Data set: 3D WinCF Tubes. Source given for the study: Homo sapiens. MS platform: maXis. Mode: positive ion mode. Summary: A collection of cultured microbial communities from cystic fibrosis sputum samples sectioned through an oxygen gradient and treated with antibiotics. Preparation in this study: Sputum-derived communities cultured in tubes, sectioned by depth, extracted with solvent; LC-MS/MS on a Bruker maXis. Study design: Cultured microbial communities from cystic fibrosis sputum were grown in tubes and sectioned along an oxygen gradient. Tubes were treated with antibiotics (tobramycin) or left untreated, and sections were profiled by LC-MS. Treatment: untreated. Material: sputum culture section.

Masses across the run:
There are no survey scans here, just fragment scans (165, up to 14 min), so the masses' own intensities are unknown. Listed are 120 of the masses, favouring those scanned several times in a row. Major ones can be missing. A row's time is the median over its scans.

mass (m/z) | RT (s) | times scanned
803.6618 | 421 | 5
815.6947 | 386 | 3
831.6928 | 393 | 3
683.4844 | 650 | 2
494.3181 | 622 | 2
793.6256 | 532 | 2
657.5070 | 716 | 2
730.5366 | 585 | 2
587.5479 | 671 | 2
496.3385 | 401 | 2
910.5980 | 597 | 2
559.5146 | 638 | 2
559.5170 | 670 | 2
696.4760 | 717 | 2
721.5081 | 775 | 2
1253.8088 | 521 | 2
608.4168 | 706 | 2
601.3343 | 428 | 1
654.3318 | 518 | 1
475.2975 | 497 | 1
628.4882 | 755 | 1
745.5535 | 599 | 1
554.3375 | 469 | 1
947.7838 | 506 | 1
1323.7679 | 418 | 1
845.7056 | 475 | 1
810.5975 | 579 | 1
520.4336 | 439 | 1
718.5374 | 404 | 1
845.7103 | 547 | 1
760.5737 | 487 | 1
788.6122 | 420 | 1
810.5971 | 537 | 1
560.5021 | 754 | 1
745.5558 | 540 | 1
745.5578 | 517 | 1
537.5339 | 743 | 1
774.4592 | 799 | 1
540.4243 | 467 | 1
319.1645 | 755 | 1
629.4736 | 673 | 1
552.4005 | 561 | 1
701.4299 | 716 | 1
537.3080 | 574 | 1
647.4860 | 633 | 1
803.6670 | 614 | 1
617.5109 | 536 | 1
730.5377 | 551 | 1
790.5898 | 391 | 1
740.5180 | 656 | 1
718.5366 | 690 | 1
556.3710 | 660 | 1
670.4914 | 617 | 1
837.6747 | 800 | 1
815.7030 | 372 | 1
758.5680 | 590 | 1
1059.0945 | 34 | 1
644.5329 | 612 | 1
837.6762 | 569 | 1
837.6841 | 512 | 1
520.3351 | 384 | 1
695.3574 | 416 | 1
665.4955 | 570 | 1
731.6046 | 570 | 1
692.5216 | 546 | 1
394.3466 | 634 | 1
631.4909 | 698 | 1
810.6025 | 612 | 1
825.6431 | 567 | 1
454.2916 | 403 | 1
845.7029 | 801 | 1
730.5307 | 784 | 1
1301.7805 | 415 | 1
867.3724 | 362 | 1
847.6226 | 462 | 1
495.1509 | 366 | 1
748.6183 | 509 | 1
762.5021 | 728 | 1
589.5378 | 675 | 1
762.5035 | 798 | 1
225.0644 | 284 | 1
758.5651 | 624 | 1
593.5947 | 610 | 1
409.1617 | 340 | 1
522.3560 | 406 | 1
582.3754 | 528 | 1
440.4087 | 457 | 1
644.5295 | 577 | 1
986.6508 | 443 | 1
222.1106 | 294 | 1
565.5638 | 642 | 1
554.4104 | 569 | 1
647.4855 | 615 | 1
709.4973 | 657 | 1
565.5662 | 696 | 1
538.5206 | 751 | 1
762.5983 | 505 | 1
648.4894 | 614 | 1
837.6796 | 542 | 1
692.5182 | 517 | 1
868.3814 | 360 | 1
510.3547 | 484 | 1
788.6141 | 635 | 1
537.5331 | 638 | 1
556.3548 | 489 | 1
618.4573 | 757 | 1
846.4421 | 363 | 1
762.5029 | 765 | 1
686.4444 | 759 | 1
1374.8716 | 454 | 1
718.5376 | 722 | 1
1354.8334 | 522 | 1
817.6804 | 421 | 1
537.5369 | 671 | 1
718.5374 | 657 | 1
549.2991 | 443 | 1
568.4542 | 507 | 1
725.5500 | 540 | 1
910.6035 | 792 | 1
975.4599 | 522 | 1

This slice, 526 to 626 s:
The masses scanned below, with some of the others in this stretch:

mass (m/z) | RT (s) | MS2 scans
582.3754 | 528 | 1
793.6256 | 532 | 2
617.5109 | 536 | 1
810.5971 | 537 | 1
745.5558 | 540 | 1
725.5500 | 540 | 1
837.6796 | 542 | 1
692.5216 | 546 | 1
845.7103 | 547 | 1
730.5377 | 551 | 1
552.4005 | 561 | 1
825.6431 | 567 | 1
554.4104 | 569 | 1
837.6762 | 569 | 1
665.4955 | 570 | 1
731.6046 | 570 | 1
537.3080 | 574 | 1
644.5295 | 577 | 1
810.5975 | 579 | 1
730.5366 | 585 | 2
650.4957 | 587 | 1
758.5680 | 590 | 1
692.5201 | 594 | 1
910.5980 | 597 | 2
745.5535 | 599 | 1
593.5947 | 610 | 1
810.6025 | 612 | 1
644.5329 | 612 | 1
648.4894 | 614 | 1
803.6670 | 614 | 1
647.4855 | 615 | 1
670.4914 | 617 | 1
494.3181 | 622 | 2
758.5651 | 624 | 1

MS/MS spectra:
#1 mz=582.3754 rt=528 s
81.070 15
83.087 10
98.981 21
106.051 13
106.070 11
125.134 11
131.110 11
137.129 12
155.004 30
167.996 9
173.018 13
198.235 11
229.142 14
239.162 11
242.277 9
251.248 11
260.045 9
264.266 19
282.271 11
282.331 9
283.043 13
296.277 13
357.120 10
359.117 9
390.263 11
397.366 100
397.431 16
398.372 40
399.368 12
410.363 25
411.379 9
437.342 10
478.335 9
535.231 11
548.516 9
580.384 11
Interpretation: Probably LPS 22:0, C28H56NO9P, as [M+H]+. Confidence 0.79.
Fragment ions: m/z 411.379 C26H51O3+ | m/z 410.363 C25H48NO3+ | m/z 397.366 C25H49O3+ | m/z 264.266 C18H34N+ | m/z 239.162 C14H23O3+ | m/z 229.142 C12H21O4+ | m/z 81.070 C6H9+

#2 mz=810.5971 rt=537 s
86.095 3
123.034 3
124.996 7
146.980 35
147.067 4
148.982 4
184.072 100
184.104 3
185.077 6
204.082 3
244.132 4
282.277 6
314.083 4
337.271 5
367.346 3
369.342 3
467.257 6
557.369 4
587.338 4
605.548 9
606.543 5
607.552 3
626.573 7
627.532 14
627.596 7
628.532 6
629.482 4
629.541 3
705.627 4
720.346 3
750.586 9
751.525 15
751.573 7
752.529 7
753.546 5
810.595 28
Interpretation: The ion is C44H86NNaO8P+. Confidence 0.95. Likely class: Glycerophospholipids.
Fragment ions: m/z 751.525 C41H77NaO8P+ | m/z 282.277 C18H36NO+ | m/z 146.980 C2H5NaO4P+

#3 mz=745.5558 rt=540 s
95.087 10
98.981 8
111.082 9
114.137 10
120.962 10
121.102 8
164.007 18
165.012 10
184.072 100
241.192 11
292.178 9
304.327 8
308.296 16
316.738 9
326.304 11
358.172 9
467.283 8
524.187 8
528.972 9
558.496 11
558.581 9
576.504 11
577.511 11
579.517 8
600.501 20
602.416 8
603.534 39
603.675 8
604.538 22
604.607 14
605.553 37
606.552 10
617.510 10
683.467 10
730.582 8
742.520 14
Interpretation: Neutral losses: C2H8NO4P to 604.538. Small ions: 121.102 C9H13+. No confident formula. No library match.

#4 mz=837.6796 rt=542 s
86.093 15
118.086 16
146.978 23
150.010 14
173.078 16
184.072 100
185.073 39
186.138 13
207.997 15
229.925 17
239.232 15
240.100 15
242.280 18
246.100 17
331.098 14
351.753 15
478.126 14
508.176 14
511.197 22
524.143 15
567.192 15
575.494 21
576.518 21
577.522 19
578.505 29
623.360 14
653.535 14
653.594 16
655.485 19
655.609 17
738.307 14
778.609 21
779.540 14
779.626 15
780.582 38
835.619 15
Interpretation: Ion formula probably C49H94N2O6P+. A better scan would help confirm this.

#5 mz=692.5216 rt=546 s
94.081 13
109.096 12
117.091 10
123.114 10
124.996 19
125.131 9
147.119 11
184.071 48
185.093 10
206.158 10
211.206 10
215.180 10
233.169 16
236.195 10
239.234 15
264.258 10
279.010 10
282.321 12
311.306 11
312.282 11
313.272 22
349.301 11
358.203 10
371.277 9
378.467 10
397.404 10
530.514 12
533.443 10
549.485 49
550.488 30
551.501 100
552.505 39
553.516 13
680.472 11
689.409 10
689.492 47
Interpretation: The ion is C37H75NO8P+. Confidence 0.97. Likely class: Glycerophospholipids.
Fragment ions: m/z 553.516 C35H69O4+ | m/z 551.501 C35H67O4+ | m/z 549.485 C35H65O4+ | m/z 530.514 C32H68NO4+ | m/z 397.404 C26H53O2+ | m/z 371.277 C21H39O5+ | m/z 313.272 C19H37O3+ | m/z 239.234 C16H31O+ | m/z 215.180 C16H23+ | m/z 211.206 C14H27O+ | m/z 185.093 C6H18O4P+ | m/z 125.131 C9H17+ | m/z 117.091 C6H13O2+

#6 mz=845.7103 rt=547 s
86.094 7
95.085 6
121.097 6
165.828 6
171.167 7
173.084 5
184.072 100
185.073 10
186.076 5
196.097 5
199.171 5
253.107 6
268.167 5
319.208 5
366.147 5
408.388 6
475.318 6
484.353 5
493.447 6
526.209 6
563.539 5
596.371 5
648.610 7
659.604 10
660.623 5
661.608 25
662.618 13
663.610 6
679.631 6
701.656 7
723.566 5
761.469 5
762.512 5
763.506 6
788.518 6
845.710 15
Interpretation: Probably PC O-40:2, C48H94NO7P, as [M+NH4]+. Confidence 0.75.
Fragment ions: m/z 845.710 C48H98N2O7P+ precursor | m/z 660.623 C43H82NO3+ | m/z 648.610 C45H78NO+ | m/z 475.318 C25H48O6P+ | m/z 196.097 C10H14NO3+ | m/z 121.097 C4H13N2O2+ | m/z 95.085 C7H11+

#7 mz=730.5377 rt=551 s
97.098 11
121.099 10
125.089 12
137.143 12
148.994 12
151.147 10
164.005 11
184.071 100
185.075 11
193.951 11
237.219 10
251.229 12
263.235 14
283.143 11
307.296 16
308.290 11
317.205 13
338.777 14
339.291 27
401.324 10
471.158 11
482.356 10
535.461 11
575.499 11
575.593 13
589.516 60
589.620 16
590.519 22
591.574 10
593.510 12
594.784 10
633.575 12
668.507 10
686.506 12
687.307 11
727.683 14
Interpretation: The ion is C40H77NO8P+. Confidence 0.92. Likely class: Glycerophospholipids.
Fragment ions: m/z 686.506 C38H73NO7P+ | m/z 593.510 C37H69O5+ | m/z 589.516 C38H69O4+ | m/z 575.499 C37H67O4+ | m/z 482.356 C24H53NO6P+ | m/z 401.324 C23H45O5+ | m/z 307.296 C21H39O+ | m/z 283.143 C15H24O3P+ | m/z 263.235 C18H31O+ | m/z 237.219 C16H29O+ | m/z 151.147 C11H19+ | m/z 121.099 C9H13+

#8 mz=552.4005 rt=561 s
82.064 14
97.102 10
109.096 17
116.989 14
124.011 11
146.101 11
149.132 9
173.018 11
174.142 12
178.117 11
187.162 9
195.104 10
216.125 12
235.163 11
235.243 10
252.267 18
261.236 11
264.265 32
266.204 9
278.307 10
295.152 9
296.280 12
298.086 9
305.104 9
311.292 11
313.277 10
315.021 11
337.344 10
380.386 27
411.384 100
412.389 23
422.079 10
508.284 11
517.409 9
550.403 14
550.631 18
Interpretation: Level 3: LPE 23:0 | C28H58NO7P | [M+H]+.
Fragment ions: m/z 411.384 C26H51O3+ | m/z 380.386 C25H50NO+ | m/z 337.344 C23H45O+ | m/z 311.292 C20H39O2+ | m/z 252.267 C17H34N+ | m/z 235.243 C17H31+ | m/z 149.132 C11H17+ | m/z 97.102 C7H13+ | m/z 82.064 C5H8N+

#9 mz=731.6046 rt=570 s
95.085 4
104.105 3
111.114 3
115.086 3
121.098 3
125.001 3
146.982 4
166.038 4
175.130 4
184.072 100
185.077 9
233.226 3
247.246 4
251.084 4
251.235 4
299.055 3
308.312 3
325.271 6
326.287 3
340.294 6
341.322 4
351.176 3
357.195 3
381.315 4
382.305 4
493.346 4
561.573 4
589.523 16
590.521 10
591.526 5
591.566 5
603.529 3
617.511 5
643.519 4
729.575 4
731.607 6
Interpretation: The ion is C41H84N2O6P+. Confidence 0.99.
Fragment ions: m/z 731.607 C41H84N2O6P+ precursor | m/z 561.573 C37H73N2O+ | m/z 382.305 C19H45NO4P+ | m/z 325.271 C20H37O3+

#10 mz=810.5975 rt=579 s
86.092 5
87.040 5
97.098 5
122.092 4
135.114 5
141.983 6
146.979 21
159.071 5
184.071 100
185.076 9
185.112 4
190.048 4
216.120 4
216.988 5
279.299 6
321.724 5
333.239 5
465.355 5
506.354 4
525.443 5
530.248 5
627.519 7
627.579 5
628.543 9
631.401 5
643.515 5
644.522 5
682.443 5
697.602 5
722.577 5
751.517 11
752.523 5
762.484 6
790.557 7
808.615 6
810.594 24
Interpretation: C46H85NO8P+; most likely C46H84NO8P as [M+H]+. No structure assigned. Confidence 0.83. Likely class: Glycerophospholipids.
Fragment ions: m/z 810.594 C46H85NO8P+ precursor | m/z 752.523 C42H75NO8P+ | m/z 722.577 C43H81NO5P+ | m/z 682.443 C37H65NO8P+ | m/z 644.522 C40H70NO5+ | m/z 627.579 C39H80O3P+ | m/z 525.443 C32H62O3P+ | m/z 465.355 C28H49O5+ | m/z 333.239 C21H33O3+ | m/z 216.988 C7H6O6P+

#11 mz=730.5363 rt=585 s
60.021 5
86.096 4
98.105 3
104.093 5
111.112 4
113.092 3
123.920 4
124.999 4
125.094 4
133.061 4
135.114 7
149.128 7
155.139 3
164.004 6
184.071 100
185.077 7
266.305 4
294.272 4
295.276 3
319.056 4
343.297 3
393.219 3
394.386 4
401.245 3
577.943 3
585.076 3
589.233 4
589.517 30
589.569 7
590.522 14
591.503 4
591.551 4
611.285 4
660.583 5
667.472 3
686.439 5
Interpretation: The ion is C40H77NO8P+. Confidence 0.99. Likely class: Glycerophospholipids.
Fragment ions: m/z 589.517 C38H69O4+

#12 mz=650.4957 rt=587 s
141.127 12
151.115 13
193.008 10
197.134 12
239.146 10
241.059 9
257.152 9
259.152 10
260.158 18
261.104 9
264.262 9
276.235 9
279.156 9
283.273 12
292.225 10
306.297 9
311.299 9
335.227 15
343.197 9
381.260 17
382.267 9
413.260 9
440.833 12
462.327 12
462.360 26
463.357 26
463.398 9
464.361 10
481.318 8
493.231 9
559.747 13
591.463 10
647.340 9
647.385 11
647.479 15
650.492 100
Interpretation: Ion formula probably C36H69NNaO7+. This ion alone may not settle the call.

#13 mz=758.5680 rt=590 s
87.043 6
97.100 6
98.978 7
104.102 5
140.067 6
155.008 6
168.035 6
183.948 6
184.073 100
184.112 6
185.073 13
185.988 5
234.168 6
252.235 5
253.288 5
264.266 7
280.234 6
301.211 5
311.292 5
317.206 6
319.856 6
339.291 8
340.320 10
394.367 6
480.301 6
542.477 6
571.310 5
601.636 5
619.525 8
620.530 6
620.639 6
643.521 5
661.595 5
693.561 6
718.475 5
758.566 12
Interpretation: Fragments are those of a phosphatidylcholine. Mass fits PC 34:2, C42H80NO8P, as [M+H]+.
Fragment ions: m/z 758.566 C42H81NO8P+ precursor | m/z 643.521 C41H72O3P+ | m/z 620.530 C35H75NO5P+ | m/z 619.525 C39H71O5+ | m/z 542.477 C32H64NO5+ | m/z 394.367 C25H48NO2+ | m/z 340.320 C21H42NO2+ | m/z 311.292 C20H39O2+ | m/z 264.266 C18H34N+ | m/z 253.288 C18H37+ | m/z 234.168 C11H24NO4+ | m/z 184.112 C13H14N+ | m/z 97.100 C7H13+ | m/z 87.043 C4H7O2+

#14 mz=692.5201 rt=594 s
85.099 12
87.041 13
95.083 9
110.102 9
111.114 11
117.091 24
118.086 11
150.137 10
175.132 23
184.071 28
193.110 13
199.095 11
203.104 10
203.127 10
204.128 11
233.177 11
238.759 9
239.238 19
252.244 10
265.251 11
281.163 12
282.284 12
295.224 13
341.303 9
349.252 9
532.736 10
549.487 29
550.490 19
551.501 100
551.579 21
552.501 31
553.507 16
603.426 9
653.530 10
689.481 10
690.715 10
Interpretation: Ion formula probably C37H75NO8P+. Confidence 0.89. Likely class: Glycerophospholipids.
Fragment ions: m/z 551.501 C35H67O4+ | m/z 550.490 C31H69NO4P+ | m/z 549.487 C35H65O4+ | m/z 349.252 C25H33O+ | m/z 341.303 C21H41O3+ | m/z 295.224 C18H31O3+ | m/z 265.251 C18H33O+ | m/z 239.238 C16H31O+ | m/z 203.127 C10H19O4+ | m/z 199.095 C10H15O4+ | m/z 175.132 C9H19O3+ | m/z 118.086 C5H12NO2+ | m/z 117.091 C6H13O2+

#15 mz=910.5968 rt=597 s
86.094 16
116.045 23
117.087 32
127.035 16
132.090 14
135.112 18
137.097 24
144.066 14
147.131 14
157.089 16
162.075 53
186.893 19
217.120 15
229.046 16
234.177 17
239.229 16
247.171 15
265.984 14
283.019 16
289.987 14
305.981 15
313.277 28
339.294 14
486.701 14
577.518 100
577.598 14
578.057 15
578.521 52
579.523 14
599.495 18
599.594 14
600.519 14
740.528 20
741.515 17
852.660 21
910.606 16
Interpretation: Small ions: 137.097 C9H13O+, 135.112 C5H15N2O2+. No confident formula. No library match.

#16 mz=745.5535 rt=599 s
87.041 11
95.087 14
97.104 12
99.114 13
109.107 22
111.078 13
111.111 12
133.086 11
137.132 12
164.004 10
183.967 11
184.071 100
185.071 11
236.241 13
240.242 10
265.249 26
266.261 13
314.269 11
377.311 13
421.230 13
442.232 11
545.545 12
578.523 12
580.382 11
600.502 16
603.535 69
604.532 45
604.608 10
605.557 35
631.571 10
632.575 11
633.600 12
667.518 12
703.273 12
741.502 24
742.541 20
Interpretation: Neutral losses: C2H8NO4P to 604.532. Small ions: 95.087 C7H11+. No confident formula. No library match.

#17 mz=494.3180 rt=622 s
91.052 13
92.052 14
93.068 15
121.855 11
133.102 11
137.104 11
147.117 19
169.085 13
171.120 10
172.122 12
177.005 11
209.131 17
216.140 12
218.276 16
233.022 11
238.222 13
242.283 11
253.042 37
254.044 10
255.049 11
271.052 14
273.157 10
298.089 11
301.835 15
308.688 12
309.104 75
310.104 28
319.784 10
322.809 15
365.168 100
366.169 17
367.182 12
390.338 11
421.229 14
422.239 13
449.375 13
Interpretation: Small ions: 147.117 C11H15+, 133.102 C10H13+. No confident formula. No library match.

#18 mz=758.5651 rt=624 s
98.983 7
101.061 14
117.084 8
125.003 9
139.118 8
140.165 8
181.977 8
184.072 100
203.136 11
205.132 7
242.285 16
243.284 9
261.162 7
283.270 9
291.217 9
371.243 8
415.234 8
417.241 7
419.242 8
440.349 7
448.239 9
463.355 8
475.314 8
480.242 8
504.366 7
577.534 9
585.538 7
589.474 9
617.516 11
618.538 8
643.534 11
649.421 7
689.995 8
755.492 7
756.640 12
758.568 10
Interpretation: Fragments are those of a phosphatidylcholine. Mass fits PC 34:2, C42H80NO8P, as [M+H]+.
Fragment ions: m/z 758.568 C42H81NO8P+ precursor | m/z 617.516 C39H69O5+ | m/z 585.538 C36H74O3P+ | m/z 475.314 C25H48O6P+ | m/z 463.355 C25H52O5P+ | m/z 440.349 C22H51NO5P+ | m/z 417.241 C21H38O6P+ | m/z 291.217 C15H31O5+ | m/z 242.285 C16H36N+ | m/z 98.983 H4O4P+

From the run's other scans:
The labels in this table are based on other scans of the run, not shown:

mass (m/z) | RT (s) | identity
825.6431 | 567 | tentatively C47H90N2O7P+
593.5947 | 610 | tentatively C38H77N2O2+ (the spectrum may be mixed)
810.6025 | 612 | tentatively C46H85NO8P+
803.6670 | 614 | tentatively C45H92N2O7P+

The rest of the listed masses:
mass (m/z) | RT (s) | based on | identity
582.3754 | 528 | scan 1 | likely LPS 22:0, C28H56NO9P [M+H]+
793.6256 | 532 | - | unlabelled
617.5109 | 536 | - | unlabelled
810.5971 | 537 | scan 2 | C44H86NNaO8P+
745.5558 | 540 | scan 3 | unlabelled
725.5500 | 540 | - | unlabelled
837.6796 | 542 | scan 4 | tentatively C49H94N2O6P+
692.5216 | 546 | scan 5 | C37H75NO8P+
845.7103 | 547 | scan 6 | likely PC O-40:2, C48H94NO7P [M+NH4]+
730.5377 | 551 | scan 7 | C40H77NO8P+
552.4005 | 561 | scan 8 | LPE 23:0, C28H58NO7P [M+H]+
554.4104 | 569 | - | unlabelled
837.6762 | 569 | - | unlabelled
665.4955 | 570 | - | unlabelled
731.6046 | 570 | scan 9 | C41H84N2O6P+
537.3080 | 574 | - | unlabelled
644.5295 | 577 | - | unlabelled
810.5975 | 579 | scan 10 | probably C46H84NO8P [M+H]+
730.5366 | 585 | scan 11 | C40H77NO8P+
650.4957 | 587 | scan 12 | tentatively C36H69NNaO7+
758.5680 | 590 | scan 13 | PC 34:2, C42H80NO8P [M+H]+
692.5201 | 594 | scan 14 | tentatively C37H75NO8P+
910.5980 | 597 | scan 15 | unlabelled
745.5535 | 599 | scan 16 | unlabelled
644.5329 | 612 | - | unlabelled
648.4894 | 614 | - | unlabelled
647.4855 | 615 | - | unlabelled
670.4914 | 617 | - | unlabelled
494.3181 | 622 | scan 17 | unlabelled
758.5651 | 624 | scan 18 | PC 34:2, C42H80NO8P [M+H]+